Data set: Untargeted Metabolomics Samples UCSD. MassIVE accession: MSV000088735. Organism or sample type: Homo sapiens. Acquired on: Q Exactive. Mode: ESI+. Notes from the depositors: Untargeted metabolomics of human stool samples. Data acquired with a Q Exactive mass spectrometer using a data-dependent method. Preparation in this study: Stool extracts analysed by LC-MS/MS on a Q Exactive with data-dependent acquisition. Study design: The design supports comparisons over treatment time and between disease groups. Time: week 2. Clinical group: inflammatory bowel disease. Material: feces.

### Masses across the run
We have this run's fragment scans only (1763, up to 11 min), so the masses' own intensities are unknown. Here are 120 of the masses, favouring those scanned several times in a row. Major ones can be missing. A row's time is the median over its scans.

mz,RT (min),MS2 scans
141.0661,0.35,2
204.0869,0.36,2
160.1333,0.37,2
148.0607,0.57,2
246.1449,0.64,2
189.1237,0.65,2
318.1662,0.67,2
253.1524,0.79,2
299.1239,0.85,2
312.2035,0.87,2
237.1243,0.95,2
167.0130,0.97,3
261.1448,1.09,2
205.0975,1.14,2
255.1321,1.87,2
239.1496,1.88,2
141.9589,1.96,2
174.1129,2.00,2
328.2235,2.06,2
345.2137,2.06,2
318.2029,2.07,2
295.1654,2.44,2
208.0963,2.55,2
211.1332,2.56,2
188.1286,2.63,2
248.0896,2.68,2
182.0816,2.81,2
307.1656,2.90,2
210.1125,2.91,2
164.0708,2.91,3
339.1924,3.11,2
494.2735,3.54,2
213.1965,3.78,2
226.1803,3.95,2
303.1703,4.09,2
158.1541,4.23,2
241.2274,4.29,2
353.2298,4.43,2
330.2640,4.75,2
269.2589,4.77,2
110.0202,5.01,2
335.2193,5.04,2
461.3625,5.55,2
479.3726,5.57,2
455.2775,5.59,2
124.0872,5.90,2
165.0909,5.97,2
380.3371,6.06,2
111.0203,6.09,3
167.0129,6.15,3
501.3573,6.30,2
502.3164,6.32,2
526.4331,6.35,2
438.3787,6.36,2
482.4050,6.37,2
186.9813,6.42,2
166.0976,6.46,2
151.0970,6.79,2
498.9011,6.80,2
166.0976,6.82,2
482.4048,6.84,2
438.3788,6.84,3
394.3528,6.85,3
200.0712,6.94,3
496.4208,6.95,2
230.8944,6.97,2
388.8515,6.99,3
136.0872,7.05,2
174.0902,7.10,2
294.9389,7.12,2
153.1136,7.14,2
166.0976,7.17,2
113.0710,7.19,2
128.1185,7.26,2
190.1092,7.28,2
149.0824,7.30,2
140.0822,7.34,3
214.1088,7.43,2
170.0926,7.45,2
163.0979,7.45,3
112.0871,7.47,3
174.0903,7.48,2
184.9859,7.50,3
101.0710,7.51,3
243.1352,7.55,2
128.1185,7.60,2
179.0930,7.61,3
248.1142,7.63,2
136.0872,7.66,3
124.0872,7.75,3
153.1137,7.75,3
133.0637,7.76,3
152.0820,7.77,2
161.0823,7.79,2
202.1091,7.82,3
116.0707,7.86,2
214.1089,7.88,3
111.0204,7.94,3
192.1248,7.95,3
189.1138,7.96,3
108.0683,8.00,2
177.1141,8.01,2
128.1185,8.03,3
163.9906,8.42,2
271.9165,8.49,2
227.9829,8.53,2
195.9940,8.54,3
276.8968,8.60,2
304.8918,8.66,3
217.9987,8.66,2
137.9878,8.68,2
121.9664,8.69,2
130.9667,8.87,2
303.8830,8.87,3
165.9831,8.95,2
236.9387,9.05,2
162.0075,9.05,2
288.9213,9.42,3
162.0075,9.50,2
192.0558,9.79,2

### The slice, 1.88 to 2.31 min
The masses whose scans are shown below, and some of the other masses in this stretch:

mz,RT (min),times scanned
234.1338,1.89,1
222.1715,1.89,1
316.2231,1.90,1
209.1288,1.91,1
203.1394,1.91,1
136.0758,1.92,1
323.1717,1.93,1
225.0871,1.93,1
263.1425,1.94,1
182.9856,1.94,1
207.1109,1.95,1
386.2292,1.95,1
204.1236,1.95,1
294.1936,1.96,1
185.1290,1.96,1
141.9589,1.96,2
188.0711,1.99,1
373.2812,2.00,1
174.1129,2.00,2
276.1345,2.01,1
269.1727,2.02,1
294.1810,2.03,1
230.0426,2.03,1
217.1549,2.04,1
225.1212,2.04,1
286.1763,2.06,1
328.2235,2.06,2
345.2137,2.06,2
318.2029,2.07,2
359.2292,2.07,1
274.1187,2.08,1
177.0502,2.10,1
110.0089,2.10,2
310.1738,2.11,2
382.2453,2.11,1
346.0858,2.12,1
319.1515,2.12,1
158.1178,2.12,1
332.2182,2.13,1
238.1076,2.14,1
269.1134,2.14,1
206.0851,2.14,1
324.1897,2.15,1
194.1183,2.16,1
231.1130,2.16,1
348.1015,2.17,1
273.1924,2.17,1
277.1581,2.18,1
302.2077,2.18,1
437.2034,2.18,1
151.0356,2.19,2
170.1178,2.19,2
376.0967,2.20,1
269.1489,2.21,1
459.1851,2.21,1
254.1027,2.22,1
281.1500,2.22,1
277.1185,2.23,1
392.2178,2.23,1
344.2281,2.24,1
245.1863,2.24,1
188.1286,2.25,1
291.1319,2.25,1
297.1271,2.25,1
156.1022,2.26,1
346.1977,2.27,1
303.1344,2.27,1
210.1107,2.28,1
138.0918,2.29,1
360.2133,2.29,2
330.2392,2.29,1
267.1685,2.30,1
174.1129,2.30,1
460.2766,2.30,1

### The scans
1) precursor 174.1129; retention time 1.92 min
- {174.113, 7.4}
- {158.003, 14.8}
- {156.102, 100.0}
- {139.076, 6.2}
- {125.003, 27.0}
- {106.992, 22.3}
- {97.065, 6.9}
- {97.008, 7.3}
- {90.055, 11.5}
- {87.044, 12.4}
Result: The ion is C8H16NO3+.
Peak assignments:
174.113 = C8H16NO3+ precursor
156.102 = C8H14NO2+
139.076 = C8H11O2+
97.065 = C6H9O+
90.055 = C3H8NO2+
87.044 = C4H7O2+

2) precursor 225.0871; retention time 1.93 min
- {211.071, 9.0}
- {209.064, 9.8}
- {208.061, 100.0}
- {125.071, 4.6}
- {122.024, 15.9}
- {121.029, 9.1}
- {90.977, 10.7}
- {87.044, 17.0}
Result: The ion is C10H13N2O4+.
Peak assignments:
211.071 = C9H11N2O4+
208.061 = C10H10NO4+
125.071 = C6H9N2O+
122.024 = C6H4NO2+
121.029 = C7H5O2+
87.044 = C4H7O2+

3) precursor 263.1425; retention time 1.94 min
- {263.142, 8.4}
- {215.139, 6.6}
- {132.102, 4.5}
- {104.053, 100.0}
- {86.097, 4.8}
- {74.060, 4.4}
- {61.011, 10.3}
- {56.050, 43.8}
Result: Likely formula C11H22N2O3S ([M+H]+, ion C11H23N2O3S+). Class: Carboxylic acids and derivatives.
Structure candidates for C11H22N2O3S [M+H]+, most likely first:
methionylisoleucine, CCC(C)C(NC(=O)C(N)CCSC)C(=O)O, p=0.42
Met-Leu, CSCCC(N)C(=O)NC(CC(C)C)C(=O)O, p=0.17
not listed, p=0.41
Peak assignments:
263.142 = C11H23N2O3S+ precursor
215.139 = C10H19N2O3+
132.102 = C6H14NO2+
104.053 = C4H10NS+
86.097 = C5H12N+
74.060 = C3H8NO+
61.011 = C2H5S+
56.050 = C3H6N+

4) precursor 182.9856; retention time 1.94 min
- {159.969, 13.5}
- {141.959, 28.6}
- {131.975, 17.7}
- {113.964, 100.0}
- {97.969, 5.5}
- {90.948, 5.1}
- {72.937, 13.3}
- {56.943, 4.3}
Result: Reads as inorganic or metal-containing ion.

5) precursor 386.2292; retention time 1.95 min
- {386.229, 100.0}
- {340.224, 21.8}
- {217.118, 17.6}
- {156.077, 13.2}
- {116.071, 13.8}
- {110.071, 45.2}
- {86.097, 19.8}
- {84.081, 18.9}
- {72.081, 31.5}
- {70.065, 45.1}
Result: Best ion formula, uncertain: C18H32N3O6+.
Peak assignments:
386.229 = C18H32N3O6+ precursor
340.224 = C17H30N3O4+
217.118 = C9H17N2O4+
156.077 = C6H10N3O2+
116.071 = C5H10NO2+
110.071 = C5H8N3+
86.097 = C5H12N+
84.081 = C5H10N+
72.081 = C4H10N+
70.065 = C4H8N+

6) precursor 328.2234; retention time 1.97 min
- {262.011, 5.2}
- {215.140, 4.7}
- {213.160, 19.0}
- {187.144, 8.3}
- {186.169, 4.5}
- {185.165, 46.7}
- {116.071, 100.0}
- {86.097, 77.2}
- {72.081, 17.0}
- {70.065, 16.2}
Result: Likely formula C16H29N3O4 ([M+H]+, ion C16H30N3O4+). Class: Carboxylic acids and derivatives.
Structure candidates for C16H29N3O4 [M+H]+, most likely first:
Ile-Val-Pro, CCC(C)C(N)C(=O)NC(C(=O)N1CCCC1C(=O)O)C(C)C, p=0.10
Val-Ile-Pro, CCC(C)C(NC(=O)C(N)C(C)C)C(=O)N1CCCC1C(=O)O, p=0.08
Leu-Val-Pro, CC(C)CC(N)C(=O)NC(C(=O)N1CCCC1C(=O)O)C(C)C, p=0.06
Val-Leu-Pro, CC(C)CC(NC(=O)C(N)C(C)C)C(=O)N1CCCC1C(=O)O, p=0.04
not listed, p=0.72
Peak assignments:
215.140 = C10H19N2O3+
213.160 = C11H21N2O2+
187.144 = C9H19N2O2+
185.165 = C10H21N2O+
116.071 = C5H10NO2+
86.097 = C5H12N+
72.081 = C4H10N+
70.065 = C4H8N+

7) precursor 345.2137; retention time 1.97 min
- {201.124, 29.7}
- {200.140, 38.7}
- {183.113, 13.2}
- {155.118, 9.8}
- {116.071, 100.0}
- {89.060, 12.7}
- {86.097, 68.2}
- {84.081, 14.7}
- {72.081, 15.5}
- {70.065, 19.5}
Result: Likely formula C15H28N4O5 ([M+H]+, ion C15H29N4O5+).
Peak assignments:
201.124 = C9H17N2O3+
200.140 = C9H18N3O2+
183.113 = C9H15N2O2+
155.118 = C8H15N2O+
116.071 = C5H10NO2+
89.060 = C4H9O2+
86.097 = C5H12N+
84.081 = C5H10N+
72.081 = C4H10N+
70.065 = C4H8N+

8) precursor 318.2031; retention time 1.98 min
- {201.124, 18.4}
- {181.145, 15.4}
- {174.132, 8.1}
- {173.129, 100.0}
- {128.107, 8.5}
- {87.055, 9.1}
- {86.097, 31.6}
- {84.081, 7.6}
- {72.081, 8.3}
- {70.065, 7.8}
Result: Likely formula C14H27N3O5 ([M+H]+, ion C14H28N3O5+). Class: Carboxylic acids and derivatives.
Structure candidates for C14H27N3O5 [M+H]+, most likely first:
Ser-Ile-Val, CCC(C)C(NC(=O)C(N)CO)C(=O)NC(C(=O)O)C(C)C, p=0.35
Ser-Leu-Val, CC(C)CC(NC(=O)C(N)CO)C(=O)NC(C(=O)O)C(C)C, p=0.11
not listed, p=0.54
Peak assignments:
201.124 = C9H17N2O3+
173.129 = C8H17N2O2+
128.107 = C7H14NO+
87.055 = C3H7N2O+
86.097 = C5H12N+
84.081 = C5H10N+
72.081 = C4H10N+
70.065 = C4H8N+

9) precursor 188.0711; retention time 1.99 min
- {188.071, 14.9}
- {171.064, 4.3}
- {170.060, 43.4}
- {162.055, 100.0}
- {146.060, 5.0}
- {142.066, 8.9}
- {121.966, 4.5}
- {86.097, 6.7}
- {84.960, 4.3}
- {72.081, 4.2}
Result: The ion is C11H10NO2+.
Peak assignments:
188.071 = C11H10NO2+ precursor
170.060 = C11H8NO+
162.055 = C9H8NO2+
146.060 = C9H8NO+
142.066 = C10H8N+

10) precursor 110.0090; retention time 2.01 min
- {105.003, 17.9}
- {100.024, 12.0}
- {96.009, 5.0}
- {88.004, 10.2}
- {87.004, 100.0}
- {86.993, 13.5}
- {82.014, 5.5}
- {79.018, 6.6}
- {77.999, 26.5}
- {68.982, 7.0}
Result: Reads as magnesium adduct ion (MgC3H4NO2+).

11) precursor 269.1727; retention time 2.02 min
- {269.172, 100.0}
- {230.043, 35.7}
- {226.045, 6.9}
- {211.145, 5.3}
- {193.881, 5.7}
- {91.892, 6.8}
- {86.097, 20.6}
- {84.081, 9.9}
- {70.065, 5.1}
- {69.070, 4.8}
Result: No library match. No formula scored well. By mass alone: 86.097 C5H12N+, 84.081 C5H10N+, 70.065 C4H8N+, 69.070 C5H9+. Often a marker: 86.097 (leucine or isoleucine immonium), 84.081 (lysine or pipecolate immonium); isomers are possible.

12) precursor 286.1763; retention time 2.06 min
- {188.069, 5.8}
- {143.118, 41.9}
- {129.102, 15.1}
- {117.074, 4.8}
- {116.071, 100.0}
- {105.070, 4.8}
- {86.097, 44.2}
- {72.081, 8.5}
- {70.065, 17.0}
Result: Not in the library, but it fragments like Leucylproline (CC(C)CC(N)C(=O)N1CCCC1C(=O)O) offset by +57.0215 = +C2H3NO. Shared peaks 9, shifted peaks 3. Likely C13H23N3O4, observed as [M+H]+. The formula is firmer than the structure.
Peak assignments:
143.118 = C7H15N2O+
129.102 = C6H13N2O+
116.071 = C5H10NO2+
105.070 = C8H9+
86.097 = C5H12N+
72.081 = C4H10N+
70.065 = C4H8N+

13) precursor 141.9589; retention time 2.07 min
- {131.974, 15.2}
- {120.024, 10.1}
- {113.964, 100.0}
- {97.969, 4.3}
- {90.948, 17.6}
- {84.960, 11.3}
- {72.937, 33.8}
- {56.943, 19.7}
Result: Reads as inorganic or metal-containing ion.

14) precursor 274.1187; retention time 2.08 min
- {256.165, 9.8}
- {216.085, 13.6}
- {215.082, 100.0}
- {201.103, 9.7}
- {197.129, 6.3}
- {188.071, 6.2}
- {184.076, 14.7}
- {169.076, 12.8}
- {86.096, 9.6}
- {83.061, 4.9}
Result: Likely formula C14H15N3O3 ([M+H]+, ion C14H16N3O3+).
Structure candidates for C14H15N3O3 [M+H]+, most likely first:
NC(=O)CC1NC(C(=O)O)Cc2c1[nH]c1ccccc21 (in silico), p=0.12
not listed, p=0.88
Peak assignments:
215.082 = C12H11N2O2+
201.103 = C12H13N2O+
188.071 = C11H10NO2+
184.076 = C12H10NO+
169.076 = C11H9N2+
83.061 = C4H7N2+

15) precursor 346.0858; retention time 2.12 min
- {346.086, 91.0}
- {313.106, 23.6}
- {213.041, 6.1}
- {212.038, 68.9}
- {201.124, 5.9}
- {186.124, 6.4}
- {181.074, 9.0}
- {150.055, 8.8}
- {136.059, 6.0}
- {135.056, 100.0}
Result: Likely formula C16H15N3O4S ([M+H]+, ion C16H16N3O4S+). Class: Benzimidazoles.
Structure candidates for C16H15N3O4S [M+H]+, most likely first:
COc1c(C(=O)O)cnc(CSc2nc3ccc(O)cc3[nH]2)c1C (in silico), p=0.19
not listed, p=0.81
Peak assignments:
346.086 = C16H16N3O4S+ precursor
313.106 = C16H15N3O4+•
212.038 = C9H10NO3S+
150.055 = C8H8NO2+
135.056 = C7H7N2O+

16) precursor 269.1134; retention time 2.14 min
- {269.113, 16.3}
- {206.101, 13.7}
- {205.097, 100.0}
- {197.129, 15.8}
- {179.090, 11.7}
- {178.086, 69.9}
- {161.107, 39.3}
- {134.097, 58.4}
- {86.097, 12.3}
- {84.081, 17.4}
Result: Likely formula C12H16N2O5 ([M+H]+, ion C12H17N2O5+). Class: Carboxylic acids and derivatives.
Structure candidates for C12H16N2O5 [M+H]+, most likely first:
NC(CCCCn1c(C=O)ccc1C(=O)O)C(=O)O (in silico), p=0.18
not listed, p=0.82
Peak assignments:
269.113 = C12H17N2O5+ precursor
205.097 = C11H13N2O2+
197.129 = C10H17N2O2+
178.086 = C10H12NO2+
161.107 = C10H13N2+
134.097 = C9H12N+
86.097 = C5H12N+
84.081 = C5H10N+

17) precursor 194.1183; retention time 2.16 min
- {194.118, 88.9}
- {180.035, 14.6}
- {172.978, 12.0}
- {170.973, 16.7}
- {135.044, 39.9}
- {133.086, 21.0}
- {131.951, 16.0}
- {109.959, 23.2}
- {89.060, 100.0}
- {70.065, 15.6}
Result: Best ion formula, uncertain: C11H16NO2+. The call may need more than this one scan.
Peak assignments:
194.118 = C11H16NO2+ precursor
135.044 = C8H7O2+
70.065 = C4H8N+

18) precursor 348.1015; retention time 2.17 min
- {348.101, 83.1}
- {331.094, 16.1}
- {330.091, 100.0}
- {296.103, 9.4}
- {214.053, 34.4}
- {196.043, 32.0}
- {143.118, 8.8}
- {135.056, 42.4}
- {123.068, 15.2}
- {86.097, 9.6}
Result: Likely formula C16H17N3O4S ([M+H]+, ion C16H18N3O4S+). Class: Benzimidazoles.
Structure candidates for C16H17N3O4S [M+H]+, most likely first:
COc1c(CO)cnc(CSc2nc3ccc(O)cc3[nH]2)c1CO (in silico), p=0.14
COc1c(CO)cnc(CS(=O)c2nc3ccc(O)cc3[nH]2)c1C (in silico), p=0.04
not listed, p=0.82
Peak assignments:
348.101 = C16H18N3O4S+ precursor
330.091 = C16H16N3O3S+
296.103 = C16H14N3O3+
214.053 = C9H12NO3S+
196.043 = C9H10NO2S+
135.056 = C7H7N2O+
123.068 = C7H9NO+•
86.097 = C5H12N+

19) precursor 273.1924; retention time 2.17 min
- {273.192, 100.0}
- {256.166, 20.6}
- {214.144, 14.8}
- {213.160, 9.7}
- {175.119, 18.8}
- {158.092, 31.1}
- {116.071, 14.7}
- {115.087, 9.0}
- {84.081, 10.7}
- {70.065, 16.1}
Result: Formula C12H24N4O3, ion [M+H]+. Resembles Arg-C6:0 (CCCCCC(=O)NC(CCCNC(=N)N)C(=O)O) but not peak for peak; possibly an isomer.
Peak assignments:
273.192 = C12H25N4O3+ precursor
256.166 = C12H22N3O3+
214.144 = C11H20NO3+
213.160 = C11H21N2O2+
175.119 = C6H15N4O2+
158.092 = C6H12N3O2+
116.071 = C5H10NO2+
115.087 = C5H11N2O+
84.081 = C5H10N+

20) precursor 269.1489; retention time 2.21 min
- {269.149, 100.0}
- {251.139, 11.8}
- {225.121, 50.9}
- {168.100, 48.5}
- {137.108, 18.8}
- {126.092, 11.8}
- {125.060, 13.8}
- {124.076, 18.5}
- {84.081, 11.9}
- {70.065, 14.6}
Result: Best ion formula, uncertain: C13H21N2O4+. A better scan would help confirm this.
Peak assignments:
269.149 = C13H21N2O4+ precursor
251.139 = C13H19N2O3+
137.108 = C8H13N2+
126.092 = C7H12NO+
125.060 = C7H9O2+
124.076 = C7H10NO+
84.081 = C5H10N+
70.065 = C4H8N+

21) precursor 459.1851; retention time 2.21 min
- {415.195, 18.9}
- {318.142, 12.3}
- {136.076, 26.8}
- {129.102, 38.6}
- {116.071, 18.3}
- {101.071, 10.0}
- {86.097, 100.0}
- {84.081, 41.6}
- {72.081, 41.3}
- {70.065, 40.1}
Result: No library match. No formula scored well. Neutral losses: CO2 to 415.195. By mass alone: 136.076 C8H10NO+, 129.102 C6H13N2O+, 116.071 C5H10NO2+, 101.071 C4H9N2O+, 86.097 C5H12N+, 84.081 C5H10N+, 72.081 C4H10N+, 70.065 C4H8N+. Often a marker: 136.076 (tyrosine immonium), 86.097 (leucine or isoleucine immonium), 84.081 (lysine or pipecolate immonium); isomers are possible.

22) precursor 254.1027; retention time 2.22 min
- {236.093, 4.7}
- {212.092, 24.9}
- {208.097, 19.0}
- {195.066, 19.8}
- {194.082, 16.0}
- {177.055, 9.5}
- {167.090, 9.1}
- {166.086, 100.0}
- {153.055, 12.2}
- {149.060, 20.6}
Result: [M+H]+ of C12H15NO5; a weak lead is N-Acetylvanilalanine, COc1cc(CC(NC(C)=O)C(=O)O)ccc1O or something close to it. Class: Carboxylic acids and derivatives.
Structure candidates for C12H15NO5 [M+H]+, most likely first:
N-Acetylvanilalanine, COc1cc(CC(NC(C)=O)C(=O)O)ccc1O, p=0.23
not listed, p=0.77
Peak assignments:
236.093 = C12H14NO4+
212.092 = C10H14NO4+
208.097 = C11H14NO3+
195.066 = C10H11O4+
194.082 = C10H12NO3+
177.055 = C10H9O3+
166.086 = C9H12NO2+
153.055 = C8H9O3+
149.060 = C9H9O2+

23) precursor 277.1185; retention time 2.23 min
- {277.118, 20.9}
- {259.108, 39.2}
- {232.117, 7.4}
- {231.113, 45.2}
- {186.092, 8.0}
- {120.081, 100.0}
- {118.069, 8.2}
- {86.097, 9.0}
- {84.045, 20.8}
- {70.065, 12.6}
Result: [M+H]+ of C14H16N2O4; a weak lead is 3-(5-benzyl-3,6-dioxopiperazin-2-yl)propanoic acid, O=C(O)CCC1NC(=O)C(Cc2ccccc2)NC1=O or something close to it. Class: Carboxylic acids and derivatives.
Peak assignments:
277.118 = C14H17N2O4+ precursor
259.108 = C14H15N2O3+
231.113 = C13H15N2O2+
186.092 = C12H12NO+
120.081 = C8H10N+
86.097 = C5H12N+
84.045 = C4H6NO+
70.065 = C4H8N+

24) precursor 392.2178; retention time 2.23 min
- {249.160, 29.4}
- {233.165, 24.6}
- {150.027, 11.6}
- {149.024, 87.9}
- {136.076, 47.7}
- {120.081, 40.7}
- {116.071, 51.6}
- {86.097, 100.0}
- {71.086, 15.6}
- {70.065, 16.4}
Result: [M+H]+ of C20H29N3O5; a weak lead is Leu-Tyr-Pro, CC(C)CC(N)C(=O)NC(Cc1ccc(O)cc1)C(=O)N1CCCC1C(=O)O or something close to it. Class: Carboxylic acids and derivatives.
Peak assignments:
249.160 = C14H21N2O2+
233.165 = C14H21N2O+
149.024 = C8H5O3+
136.076 = C8H10NO+
120.081 = C8H10N+
116.071 = C5H10NO2+
86.097 = C5H12N+
71.086 = C5H11+
70.065 = C4H8N+

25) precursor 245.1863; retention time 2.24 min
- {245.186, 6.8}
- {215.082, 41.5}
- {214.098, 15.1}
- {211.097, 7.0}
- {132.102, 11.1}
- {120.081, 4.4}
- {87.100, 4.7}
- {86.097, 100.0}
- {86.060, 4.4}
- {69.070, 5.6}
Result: Likely formula C12H24N2O3 ([M+H]+, ion C12H25N2O3+). Class: Carboxylic acids and derivatives.
Structure candidates for C12H24N2O3 [M+H]+, most likely first:
H-Leu-Ile-OH, CCC(C)C(NC(=O)C(N)CC(C)C)C(=O)O, p=0.07
Isoleucylisoleucine, CCC(C)C(N)C(=O)NC(C(=O)O)C(C)CC, p=0.07
Leucylleucine, CC(C)CC(N)C(=O)NC(CC(C)C)C(=O)O, p=0.04
H-Ile-Leu-OH, CCC(C)C(N)C(=O)NC(CC(C)C)C(=O)O, p=0.04
not listed, p=0.78
Peak assignments:
245.186 = C12H25N2O3+ precursor
132.102 = C6H14NO2+
120.081 = C8H10N+
86.097 = C5H12N+
86.060 = C4H8NO+
69.070 = C5H9+

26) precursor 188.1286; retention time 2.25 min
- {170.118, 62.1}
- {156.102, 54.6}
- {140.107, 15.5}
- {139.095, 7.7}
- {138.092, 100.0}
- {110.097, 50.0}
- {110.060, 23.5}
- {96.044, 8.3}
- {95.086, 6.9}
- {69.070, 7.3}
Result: Likely formula C9H17NO3 ([M+H]+, ion C9H18NO3+).
Peak assignments:
170.118 = C9H16NO2+
156.102 = C8H14NO2+
140.107 = C8H14NO+
138.092 = C8H12NO+
110.097 = C7H12N+
110.060 = C6H8NO+
96.044 = C5H6NO+
95.086 = C7H11+
69.070 = C5H9+

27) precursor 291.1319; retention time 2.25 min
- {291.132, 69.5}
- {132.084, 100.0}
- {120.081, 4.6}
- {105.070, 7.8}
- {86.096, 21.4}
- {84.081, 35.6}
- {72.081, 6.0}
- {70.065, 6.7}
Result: Best ion formula, uncertain: C13H20N2NaO4+. This ion alone may not settle the call.

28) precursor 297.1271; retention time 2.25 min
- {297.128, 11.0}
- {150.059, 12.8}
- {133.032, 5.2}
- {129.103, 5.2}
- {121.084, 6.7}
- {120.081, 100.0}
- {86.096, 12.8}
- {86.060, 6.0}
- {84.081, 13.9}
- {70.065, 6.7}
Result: Tentative: H-Phe-Met-OH (C14H20N2O3S, [M+H]+), c1cccc(CC(N)C(=O)NC(CCSC)C(=O)O)c1, or a close isomer. (Carboxylic acids and derivatives).
Peak assignments:
297.128 = C14H21N2O3S+ precursor
150.059 = C5H12NO2S+
133.032 = C5H9O2S+
120.081 = C8H10N+
86.096 = C5H12N+
84.081 = C5H10N+
70.065 = C4H8N+

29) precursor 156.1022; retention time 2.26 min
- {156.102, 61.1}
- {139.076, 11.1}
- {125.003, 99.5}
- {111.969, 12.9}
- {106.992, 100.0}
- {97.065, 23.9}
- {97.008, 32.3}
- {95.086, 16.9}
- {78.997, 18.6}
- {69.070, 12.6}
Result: The ion is C8H14NO2+. Much of the strong signal is not assigned to this ion.

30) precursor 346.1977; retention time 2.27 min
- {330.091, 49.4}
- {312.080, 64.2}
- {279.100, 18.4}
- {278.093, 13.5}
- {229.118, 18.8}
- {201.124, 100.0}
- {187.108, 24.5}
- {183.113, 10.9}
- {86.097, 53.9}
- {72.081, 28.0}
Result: [M+H]+ of C15H27N3O6; a weak lead is Asp-Leu-Val, CC(C)CC(NC(=O)C(N)CC(=O)O)C(=O)NC(C(=O)O)C(C)C or something close to it.
Structure candidates for C15H27N3O6 [M+H]+, most likely first:
Asp-Leu-Val, CC(C)CC(NC(=O)C(N)CC(=O)O)C(=O)NC(C(=O)O)C(C)C, p=0.08
Asp-Ile-Val, CCC(C)C(NC(=O)C(N)CC(=O)O)C(=O)NC(C(=O)O)C(C)C, p=0.07
not listed, p=0.85
Peak assignments:
229.118 = C10H17N2O4+
201.124 = C9H17N2O3+
187.108 = C8H15N2O3+
183.113 = C9H15N2O2+
86.097 = C5H12N+
72.081 = C4H10N+

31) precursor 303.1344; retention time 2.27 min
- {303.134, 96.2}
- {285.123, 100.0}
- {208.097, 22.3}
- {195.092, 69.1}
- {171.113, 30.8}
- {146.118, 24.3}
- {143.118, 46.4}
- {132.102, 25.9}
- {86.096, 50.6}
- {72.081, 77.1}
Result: Tentatively Aspergillspin B, OCC(O)C(O)CC(O)c1nccc2c1[nH]c1ccccc12 (C16H18N2O4, [M+H]+). A better scan would help confirm this.
Structure candidates for C16H18N2O4 [M+H]+, most likely first:
Aspergillspin B, OCC(O)C(O)CC(O)c1nccc2c1[nH]c1ccccc12, p=0.56
not listed, p=0.44
Peak assignments:
303.134 = C16H19N2O4+ precursor
285.123 = C16H17N2O3+
208.097 = C11H14NO3+
195.092 = C13H11N2+
171.113 = C8H15N2O2+
132.102 = C6H14NO2+
86.096 = C5H12N+
72.081 = C4H10N+

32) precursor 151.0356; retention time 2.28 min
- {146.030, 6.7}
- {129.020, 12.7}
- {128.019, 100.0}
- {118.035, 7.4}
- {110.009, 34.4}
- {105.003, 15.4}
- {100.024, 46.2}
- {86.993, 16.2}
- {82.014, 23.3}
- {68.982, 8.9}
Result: Reads as magnesium adduct ion (MgC5H7N2O2+).

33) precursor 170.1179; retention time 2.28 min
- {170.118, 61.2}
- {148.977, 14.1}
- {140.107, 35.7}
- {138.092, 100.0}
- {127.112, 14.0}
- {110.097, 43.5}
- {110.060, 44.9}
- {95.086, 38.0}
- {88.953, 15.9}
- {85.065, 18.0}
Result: Appears at about the same time as scan 26, and the two masses fit one molecule, C9H17NO3, as [M+H]+ there and [M+H-H2O]+ here. The ion is then C9H16NO2+.
Peak assignments:
170.118 = C9H16NO2+ precursor
140.107 = C8H14NO+
138.092 = C8H12NO+
127.112 = C8H15O+
110.097 = C7H12N+
110.060 = C6H8NO+
95.086 = C7H11+
85.065 = C5H9O+

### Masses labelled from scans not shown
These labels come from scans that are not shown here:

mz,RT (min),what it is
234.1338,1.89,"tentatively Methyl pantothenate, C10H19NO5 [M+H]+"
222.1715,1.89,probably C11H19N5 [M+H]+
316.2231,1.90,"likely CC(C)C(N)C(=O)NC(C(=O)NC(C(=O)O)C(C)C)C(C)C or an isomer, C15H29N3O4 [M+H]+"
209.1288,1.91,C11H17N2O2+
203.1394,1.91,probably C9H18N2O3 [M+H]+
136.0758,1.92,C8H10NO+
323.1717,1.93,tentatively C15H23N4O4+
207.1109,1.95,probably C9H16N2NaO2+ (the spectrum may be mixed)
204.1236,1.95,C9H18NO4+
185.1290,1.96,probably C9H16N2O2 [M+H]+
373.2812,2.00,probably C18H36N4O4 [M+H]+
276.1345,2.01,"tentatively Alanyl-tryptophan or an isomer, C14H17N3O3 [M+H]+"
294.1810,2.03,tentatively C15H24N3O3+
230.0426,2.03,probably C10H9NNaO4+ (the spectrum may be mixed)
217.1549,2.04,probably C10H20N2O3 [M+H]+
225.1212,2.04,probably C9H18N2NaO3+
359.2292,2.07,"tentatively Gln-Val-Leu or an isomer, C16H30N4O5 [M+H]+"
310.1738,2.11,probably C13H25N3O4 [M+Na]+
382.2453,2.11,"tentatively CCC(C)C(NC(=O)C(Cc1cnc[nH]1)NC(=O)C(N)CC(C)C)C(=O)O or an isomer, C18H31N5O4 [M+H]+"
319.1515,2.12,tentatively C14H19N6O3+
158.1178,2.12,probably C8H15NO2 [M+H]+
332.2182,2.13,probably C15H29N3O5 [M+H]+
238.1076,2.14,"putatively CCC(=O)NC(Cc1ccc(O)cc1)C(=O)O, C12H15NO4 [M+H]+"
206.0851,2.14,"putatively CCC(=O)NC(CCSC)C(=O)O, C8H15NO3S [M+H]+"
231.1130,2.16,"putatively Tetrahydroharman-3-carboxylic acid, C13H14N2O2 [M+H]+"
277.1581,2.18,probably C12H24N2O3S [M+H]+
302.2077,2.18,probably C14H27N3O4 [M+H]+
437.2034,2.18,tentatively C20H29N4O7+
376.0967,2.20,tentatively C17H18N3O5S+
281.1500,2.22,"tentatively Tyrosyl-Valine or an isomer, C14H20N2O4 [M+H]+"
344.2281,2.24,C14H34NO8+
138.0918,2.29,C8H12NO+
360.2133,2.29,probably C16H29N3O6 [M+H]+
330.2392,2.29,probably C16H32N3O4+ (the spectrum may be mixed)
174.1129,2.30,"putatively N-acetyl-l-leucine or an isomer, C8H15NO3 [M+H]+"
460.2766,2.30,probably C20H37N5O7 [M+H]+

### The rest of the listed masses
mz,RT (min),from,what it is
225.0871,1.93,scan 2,C10H13N2O4+
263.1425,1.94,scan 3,probably C11H22N2O3S [M+H]+
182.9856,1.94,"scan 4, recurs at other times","probably an inorganic or metal-containing ion (perhaps background, or a peak's tail)"
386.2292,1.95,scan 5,tentatively C18H32N3O6+
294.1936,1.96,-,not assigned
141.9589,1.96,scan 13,probably an inorganic or metal-containing ion
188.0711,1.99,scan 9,C11H10NO2+
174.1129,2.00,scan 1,C8H16NO3+
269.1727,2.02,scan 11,not assigned
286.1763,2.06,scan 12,probably C13H23N3O4 [M+H]+
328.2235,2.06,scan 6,probably C16H29N3O4 [M+H]+
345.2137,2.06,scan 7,probably C15H28N4O5 [M+H]+
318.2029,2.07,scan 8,probably C14H27N3O5 [M+H]+
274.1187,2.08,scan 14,probably C14H15N3O3 [M+H]+
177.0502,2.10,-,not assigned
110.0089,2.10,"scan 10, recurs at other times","probably a magnesium adduct ion (perhaps background, or a peak's tail)"
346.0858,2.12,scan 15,probably C16H15N3O4S [M+H]+
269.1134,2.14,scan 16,probably C12H16N2O5 [M+H]+
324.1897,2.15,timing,probably [M+Na]+ of the molecule that gives 302.2077 (C14H27N3O4)
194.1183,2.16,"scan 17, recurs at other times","tentatively C11H16NO2+ (perhaps background, or a peak's tail)"
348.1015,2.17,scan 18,probably C16H17N3O4S [M+H]+
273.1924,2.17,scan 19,"tentatively Arg-C6:0 or an isomer, C12H24N4O3 [M+H]+"
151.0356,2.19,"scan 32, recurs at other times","probably a magnesium adduct ion (perhaps background, or a peak's tail)"
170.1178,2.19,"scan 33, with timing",probably [M+H-H2O]+ of the molecule that gives 188.1286 (C9H17NO3)
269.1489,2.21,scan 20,tentatively C13H21N2O4+
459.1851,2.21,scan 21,not assigned
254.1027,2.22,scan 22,"tentatively N-Acetylvanilalanine or an isomer, C12H15NO5 [M+H]+"
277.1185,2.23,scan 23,"tentatively 3-(5-benzyl-3,6-dioxopiperazin-2-yl)propanoic acid or an isomer, C14H16N2O4 [M+H]+"
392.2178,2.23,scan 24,"tentatively Leu-Tyr-Pro or an isomer, C20H29N3O5 [M+H]+"
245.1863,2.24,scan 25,probably C12H24N2O3 [M+H]+
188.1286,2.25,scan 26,probably C9H17NO3 [M+H]+
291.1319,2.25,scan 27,tentatively C13H20N2NaO4+
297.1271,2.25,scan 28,"tentatively H-Phe-Met-OH or an isomer, C14H20N2O3S [M+H]+"
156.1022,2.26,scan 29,probably C8H14NO2+ (the spectrum may be mixed)
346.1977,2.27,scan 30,"tentatively Asp-Leu-Val or an isomer, C15H27N3O6 [M+H]+"
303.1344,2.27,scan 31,"tentatively Aspergillspin B, C16H18N2O4 [M+H]+"
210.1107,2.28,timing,probably [M+Na]+ of the molecule that gives 188.1286 (C9H17NO3)
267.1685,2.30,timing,probably [M+Na]+ of the molecule that gives 245.1863 (C12H24N2O3)

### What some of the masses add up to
- At 2.18 min, 2 masses probably come from one molecule, C14H27N3O4: 302.2077 [M+H]+ and 324.1897 [M+Na]+.
- At 2.24 min, 2 masses probably come from one molecule, C12H24N2O3: 245.1863 [M+H]+ and 267.1685 [M+Na]+.
- At 2.25 min, 3 masses probably come from one molecule, C9H17NO3: 188.1286 [M+H]+, 210.1107 [M+Na]+ and 170.1178 [M+H-H2O]+.